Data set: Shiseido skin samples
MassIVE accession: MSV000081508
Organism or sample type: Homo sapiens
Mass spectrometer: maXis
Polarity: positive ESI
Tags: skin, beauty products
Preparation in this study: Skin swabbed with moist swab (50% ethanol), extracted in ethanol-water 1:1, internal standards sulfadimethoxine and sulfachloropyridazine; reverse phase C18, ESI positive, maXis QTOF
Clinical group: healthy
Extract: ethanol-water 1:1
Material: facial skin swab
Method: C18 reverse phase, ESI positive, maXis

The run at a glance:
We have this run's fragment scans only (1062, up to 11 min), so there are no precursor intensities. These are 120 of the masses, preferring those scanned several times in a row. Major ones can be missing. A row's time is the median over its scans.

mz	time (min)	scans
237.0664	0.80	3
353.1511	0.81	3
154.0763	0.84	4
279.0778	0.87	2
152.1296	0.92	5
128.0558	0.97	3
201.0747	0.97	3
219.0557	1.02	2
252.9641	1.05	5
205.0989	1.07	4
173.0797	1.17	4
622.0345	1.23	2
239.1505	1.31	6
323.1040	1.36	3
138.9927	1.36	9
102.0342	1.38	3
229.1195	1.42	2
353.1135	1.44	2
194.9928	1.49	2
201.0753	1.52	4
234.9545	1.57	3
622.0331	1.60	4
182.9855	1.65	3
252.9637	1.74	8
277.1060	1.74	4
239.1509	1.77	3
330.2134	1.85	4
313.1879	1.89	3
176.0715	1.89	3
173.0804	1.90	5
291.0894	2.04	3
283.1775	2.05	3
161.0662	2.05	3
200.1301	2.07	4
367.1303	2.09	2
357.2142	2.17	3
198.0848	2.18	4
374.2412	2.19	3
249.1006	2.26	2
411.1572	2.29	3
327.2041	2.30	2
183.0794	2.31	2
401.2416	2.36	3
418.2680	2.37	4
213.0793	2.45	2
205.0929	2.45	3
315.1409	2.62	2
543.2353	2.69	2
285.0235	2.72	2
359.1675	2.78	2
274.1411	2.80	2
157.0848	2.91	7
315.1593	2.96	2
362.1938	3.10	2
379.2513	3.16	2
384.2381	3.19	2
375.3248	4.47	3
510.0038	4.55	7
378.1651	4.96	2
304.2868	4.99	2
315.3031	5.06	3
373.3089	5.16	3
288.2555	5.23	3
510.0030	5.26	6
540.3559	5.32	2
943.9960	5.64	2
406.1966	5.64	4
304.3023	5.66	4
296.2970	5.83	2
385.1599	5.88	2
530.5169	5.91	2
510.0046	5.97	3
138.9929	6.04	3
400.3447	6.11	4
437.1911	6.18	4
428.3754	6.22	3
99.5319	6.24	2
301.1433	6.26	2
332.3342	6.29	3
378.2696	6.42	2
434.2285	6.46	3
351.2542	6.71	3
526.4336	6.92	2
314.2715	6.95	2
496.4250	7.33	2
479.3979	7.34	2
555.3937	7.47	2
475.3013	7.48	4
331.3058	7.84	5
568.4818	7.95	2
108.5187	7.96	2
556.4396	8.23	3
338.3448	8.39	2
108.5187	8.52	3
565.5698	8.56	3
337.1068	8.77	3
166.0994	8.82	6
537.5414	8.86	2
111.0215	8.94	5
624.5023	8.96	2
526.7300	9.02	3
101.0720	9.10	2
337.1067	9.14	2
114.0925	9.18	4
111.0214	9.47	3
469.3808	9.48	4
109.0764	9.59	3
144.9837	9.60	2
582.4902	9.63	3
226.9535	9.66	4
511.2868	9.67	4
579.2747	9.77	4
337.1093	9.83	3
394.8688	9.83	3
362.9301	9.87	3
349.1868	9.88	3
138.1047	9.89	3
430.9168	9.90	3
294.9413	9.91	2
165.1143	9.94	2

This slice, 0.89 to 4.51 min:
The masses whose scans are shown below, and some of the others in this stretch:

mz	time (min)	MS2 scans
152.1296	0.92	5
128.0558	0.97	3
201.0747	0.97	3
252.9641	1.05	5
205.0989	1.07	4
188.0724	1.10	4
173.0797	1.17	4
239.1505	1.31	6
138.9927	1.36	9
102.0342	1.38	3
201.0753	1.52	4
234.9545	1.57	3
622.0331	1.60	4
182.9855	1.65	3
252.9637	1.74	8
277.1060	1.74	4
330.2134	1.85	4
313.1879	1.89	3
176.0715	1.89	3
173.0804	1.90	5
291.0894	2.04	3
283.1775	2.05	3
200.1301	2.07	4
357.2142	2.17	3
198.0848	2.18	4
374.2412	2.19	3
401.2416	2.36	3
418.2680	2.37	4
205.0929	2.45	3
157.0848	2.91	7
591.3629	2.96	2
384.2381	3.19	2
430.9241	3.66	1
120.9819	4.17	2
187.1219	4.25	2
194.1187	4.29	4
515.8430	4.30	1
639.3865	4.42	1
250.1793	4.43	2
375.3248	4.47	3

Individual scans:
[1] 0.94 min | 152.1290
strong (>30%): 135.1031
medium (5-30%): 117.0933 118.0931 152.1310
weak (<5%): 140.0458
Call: Likely formula C6H14O3 ([M+NH4]+, ion C6H18NO3+). Estimated probability 0.91.
Possible structures for C6H14O3 [M+NH4]+ (probability):
- 1,1'-oxydi-2-propanol, CC(O)COCC(C)O 0.06
- 2-(2-Ethoxyethoxy)ethanol, CCOCCOCCO 0.04
- other 0.90
Annotated peaks:
- m/z 135.1031 C6H15O3+ (loss of NH3)

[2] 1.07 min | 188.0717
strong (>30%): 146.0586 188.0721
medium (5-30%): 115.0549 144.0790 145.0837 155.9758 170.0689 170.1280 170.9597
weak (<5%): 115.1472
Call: Ion formula C11H10NO2+; adduct and structure open. Estimated probability 0.96.
Annotated peaks:
- m/z 115.0549 C9H7+ (loss of C2H3NO2)
- m/z 144.0790 C10H10N+ (loss of CO2)
- m/z 146.0586 C9H8NO+ (loss of C2H2O)
- m/z 188.0721 precursor

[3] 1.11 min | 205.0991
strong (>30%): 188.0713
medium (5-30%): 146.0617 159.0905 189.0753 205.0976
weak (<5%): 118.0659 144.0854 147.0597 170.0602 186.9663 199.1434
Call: [M+H]+, C11H12N2O2, NC(Cc1c[nH]c2ccccc12)C(=O)O, Tryptophan [level 2] Ambiguous: O=C(O)CNCc1c[nH]c2ccccc12 fits too.
Annotated peaks:
- m/z 118.0659 C8H8N+ (loss of C3H5NO2)
- m/z 146.0617 C9H8NO+ (loss of C2H5NO)
- m/z 159.0905 C10H11N2+ (loss of CH2O2)
- m/z 170.0602 C11H8NO+ (loss of H2O + NH3)
- m/z 188.0713 C11H10NO2+ (loss of NH3)
- m/z 205.0976 precursor

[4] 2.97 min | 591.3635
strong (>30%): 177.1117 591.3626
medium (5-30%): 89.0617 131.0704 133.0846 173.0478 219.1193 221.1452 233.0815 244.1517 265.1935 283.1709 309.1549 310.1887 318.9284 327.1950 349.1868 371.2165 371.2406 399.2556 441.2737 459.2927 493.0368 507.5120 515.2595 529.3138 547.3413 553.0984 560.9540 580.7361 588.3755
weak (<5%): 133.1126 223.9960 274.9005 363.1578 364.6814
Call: Ion formula C26H55O14+; adduct and structure open. This scan alone may not settle the call.

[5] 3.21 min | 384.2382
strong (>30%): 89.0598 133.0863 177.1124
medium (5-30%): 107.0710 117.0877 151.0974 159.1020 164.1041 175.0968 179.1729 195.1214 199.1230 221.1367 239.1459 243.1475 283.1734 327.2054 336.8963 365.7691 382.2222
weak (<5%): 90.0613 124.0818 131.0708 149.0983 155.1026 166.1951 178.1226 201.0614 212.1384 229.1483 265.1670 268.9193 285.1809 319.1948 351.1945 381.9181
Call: Candidate ion formulas, none certain: C20H34NO6+, score 0.50. If C20H34NO6+: peaks explained: 239.1459 C17H19O+, 221.1367 C10H21O5+, 195.1214 C8H19O5+, 178.1226 C11H16NO+, 177.1124 C8H17O4+, 175.0968 C8H15O4+, 159.1020 C8H15O3+, 151.0974 C6H15O4+, 133.0863 C6H13O3+, 131.0708 C6H11O3+, 107.0710 C4H11O3+, 89.0598 C4H9O2+.

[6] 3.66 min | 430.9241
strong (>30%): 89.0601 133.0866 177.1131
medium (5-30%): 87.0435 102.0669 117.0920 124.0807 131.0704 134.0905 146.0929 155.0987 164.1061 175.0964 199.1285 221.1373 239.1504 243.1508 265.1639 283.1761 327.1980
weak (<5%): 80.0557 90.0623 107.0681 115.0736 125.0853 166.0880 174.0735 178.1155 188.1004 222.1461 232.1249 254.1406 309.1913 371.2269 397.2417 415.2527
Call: Fragments with one fitting formula: 89.0601 C4H9O2+, 87.0435 C4H7O2+. Often a marker: 89.0601 (polyethylene glycol unit); isomers are possible.

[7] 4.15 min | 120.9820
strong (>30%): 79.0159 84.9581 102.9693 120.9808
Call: Reads as inorganic or metal-containing ion. This scan alone may not settle the call. Estimated probability 0.78.

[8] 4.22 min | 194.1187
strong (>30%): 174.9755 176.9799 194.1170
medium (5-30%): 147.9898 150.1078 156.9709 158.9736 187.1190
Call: Reads as inorganic or metal-containing ion. Estimated probability 0.80.

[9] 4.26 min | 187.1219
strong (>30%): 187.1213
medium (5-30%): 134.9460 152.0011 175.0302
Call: Best ion formula, uncertain: C10H16N2Na+. This ion alone may not settle the call.

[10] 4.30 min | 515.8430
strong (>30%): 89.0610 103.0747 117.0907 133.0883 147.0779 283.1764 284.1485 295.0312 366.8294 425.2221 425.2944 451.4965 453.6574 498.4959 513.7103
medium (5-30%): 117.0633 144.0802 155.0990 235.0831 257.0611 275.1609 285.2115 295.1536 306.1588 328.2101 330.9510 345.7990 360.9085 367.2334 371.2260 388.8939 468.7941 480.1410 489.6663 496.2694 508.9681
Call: Fragments with one fitting formula: 89.0610 C4H9O2+. Often a marker: 89.0610 (polyethylene glycol unit); isomers are possible.

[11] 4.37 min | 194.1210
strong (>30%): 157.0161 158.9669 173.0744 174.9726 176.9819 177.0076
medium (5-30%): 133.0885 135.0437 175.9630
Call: Reads as inorganic or metal-containing ion. This scan alone may not settle the call. Estimated probability 0.65.

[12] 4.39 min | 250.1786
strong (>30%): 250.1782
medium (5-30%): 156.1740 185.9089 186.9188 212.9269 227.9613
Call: Ion formula C13H25NNaO2+; adduct and structure open. This ion alone may not settle the call.

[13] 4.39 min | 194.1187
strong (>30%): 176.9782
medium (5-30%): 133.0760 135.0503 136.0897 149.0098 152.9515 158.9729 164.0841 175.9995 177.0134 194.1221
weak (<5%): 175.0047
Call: Best ion formula, uncertain: C11H16NO2+. This scan alone may not settle the call. Some main peaks are unassigned, so the spectrum may be mixed.

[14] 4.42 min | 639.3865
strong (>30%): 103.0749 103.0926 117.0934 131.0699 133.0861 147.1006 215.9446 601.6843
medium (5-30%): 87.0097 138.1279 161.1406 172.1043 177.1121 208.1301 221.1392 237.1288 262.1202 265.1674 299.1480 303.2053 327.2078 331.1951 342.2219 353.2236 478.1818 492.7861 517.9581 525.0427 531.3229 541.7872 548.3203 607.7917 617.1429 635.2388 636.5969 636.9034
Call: Losses from the precursor: C3H9NO2 to 548.3203. Fragments with one fitting formula: 161.1406 C6H17N4O+, 87.0097 C3H3O3+.

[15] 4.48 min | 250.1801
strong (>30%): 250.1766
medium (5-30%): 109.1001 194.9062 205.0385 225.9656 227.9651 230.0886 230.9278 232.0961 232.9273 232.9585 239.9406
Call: Best ion formula, uncertain: C13H25NNaO2+. This ion alone may not settle the call. Some main peaks are unassigned, so the spectrum may be mixed.

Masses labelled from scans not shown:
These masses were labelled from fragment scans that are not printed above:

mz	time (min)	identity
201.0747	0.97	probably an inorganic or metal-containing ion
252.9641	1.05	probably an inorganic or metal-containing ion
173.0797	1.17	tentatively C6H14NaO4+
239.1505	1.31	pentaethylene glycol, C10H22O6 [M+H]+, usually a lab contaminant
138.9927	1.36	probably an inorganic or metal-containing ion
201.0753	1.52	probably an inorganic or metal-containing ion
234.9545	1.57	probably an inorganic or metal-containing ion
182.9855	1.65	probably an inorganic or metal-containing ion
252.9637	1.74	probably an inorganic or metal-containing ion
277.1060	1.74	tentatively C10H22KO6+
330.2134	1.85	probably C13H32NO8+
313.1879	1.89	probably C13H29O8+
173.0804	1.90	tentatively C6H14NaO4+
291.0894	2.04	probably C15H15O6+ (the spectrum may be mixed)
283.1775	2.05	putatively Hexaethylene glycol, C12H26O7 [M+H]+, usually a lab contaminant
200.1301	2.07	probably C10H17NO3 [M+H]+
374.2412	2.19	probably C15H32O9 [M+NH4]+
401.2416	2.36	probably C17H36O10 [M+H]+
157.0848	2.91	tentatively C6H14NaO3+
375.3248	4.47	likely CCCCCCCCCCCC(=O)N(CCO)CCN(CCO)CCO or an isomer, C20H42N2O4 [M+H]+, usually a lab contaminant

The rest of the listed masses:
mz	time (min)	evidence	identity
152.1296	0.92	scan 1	probably C6H14O3 [M+NH4]+
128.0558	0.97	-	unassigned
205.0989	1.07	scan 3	putatively Tryptophan or an isomer, C11H12N2O2 [M+H]+
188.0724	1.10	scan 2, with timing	probably [M+H-NH3]+ of the molecule that gives 205.0989 (putatively Tryptophan or an isomer)
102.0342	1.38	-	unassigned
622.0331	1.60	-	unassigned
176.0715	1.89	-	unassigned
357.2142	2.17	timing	probably [M+H]+ of the molecule that gives 374.2412 (C15H32O9)
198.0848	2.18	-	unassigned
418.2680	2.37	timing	probably [M+NH4]+ of the molecule that gives 401.2416 (C17H36O10)
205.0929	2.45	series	likely a PEG-type polymer or detergent, in a series 44.026 Da apart in neutral mass
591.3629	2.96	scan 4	probably C26H55O14+, in a PEG-type series, so probably a contaminant
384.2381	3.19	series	likely a PEG-type polymer or detergent, in a series 44.026 Da apart in neutral mass
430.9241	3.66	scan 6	unassigned
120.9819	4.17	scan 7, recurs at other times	probably an inorganic or metal-containing ion (perhaps background, or a peak's tail)
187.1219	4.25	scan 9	tentatively C10H16N2Na+
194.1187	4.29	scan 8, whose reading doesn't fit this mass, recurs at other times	unassigned (perhaps background, or a peak's tail)
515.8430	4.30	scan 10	unassigned
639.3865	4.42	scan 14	unassigned
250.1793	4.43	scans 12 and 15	probably C13H25NNaO2+

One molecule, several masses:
- At 1.07 min, 2 masses probably come from one molecule, putatively Tryptophan or an isomer (C11H12N2O2): 205.0989 [M+H]+ and 188.0724 [M+H-NH3]+.
- At 2.19 min, 2 masses probably come from one molecule, C15H32O9: 374.2412 [M+NH4]+ and 357.2142 [M+H]+.
- At 2.36 min, 2 masses probably come from one molecule, C17H36O10: 401.2416 [M+H]+ and 418.2680 [M+NH4]+.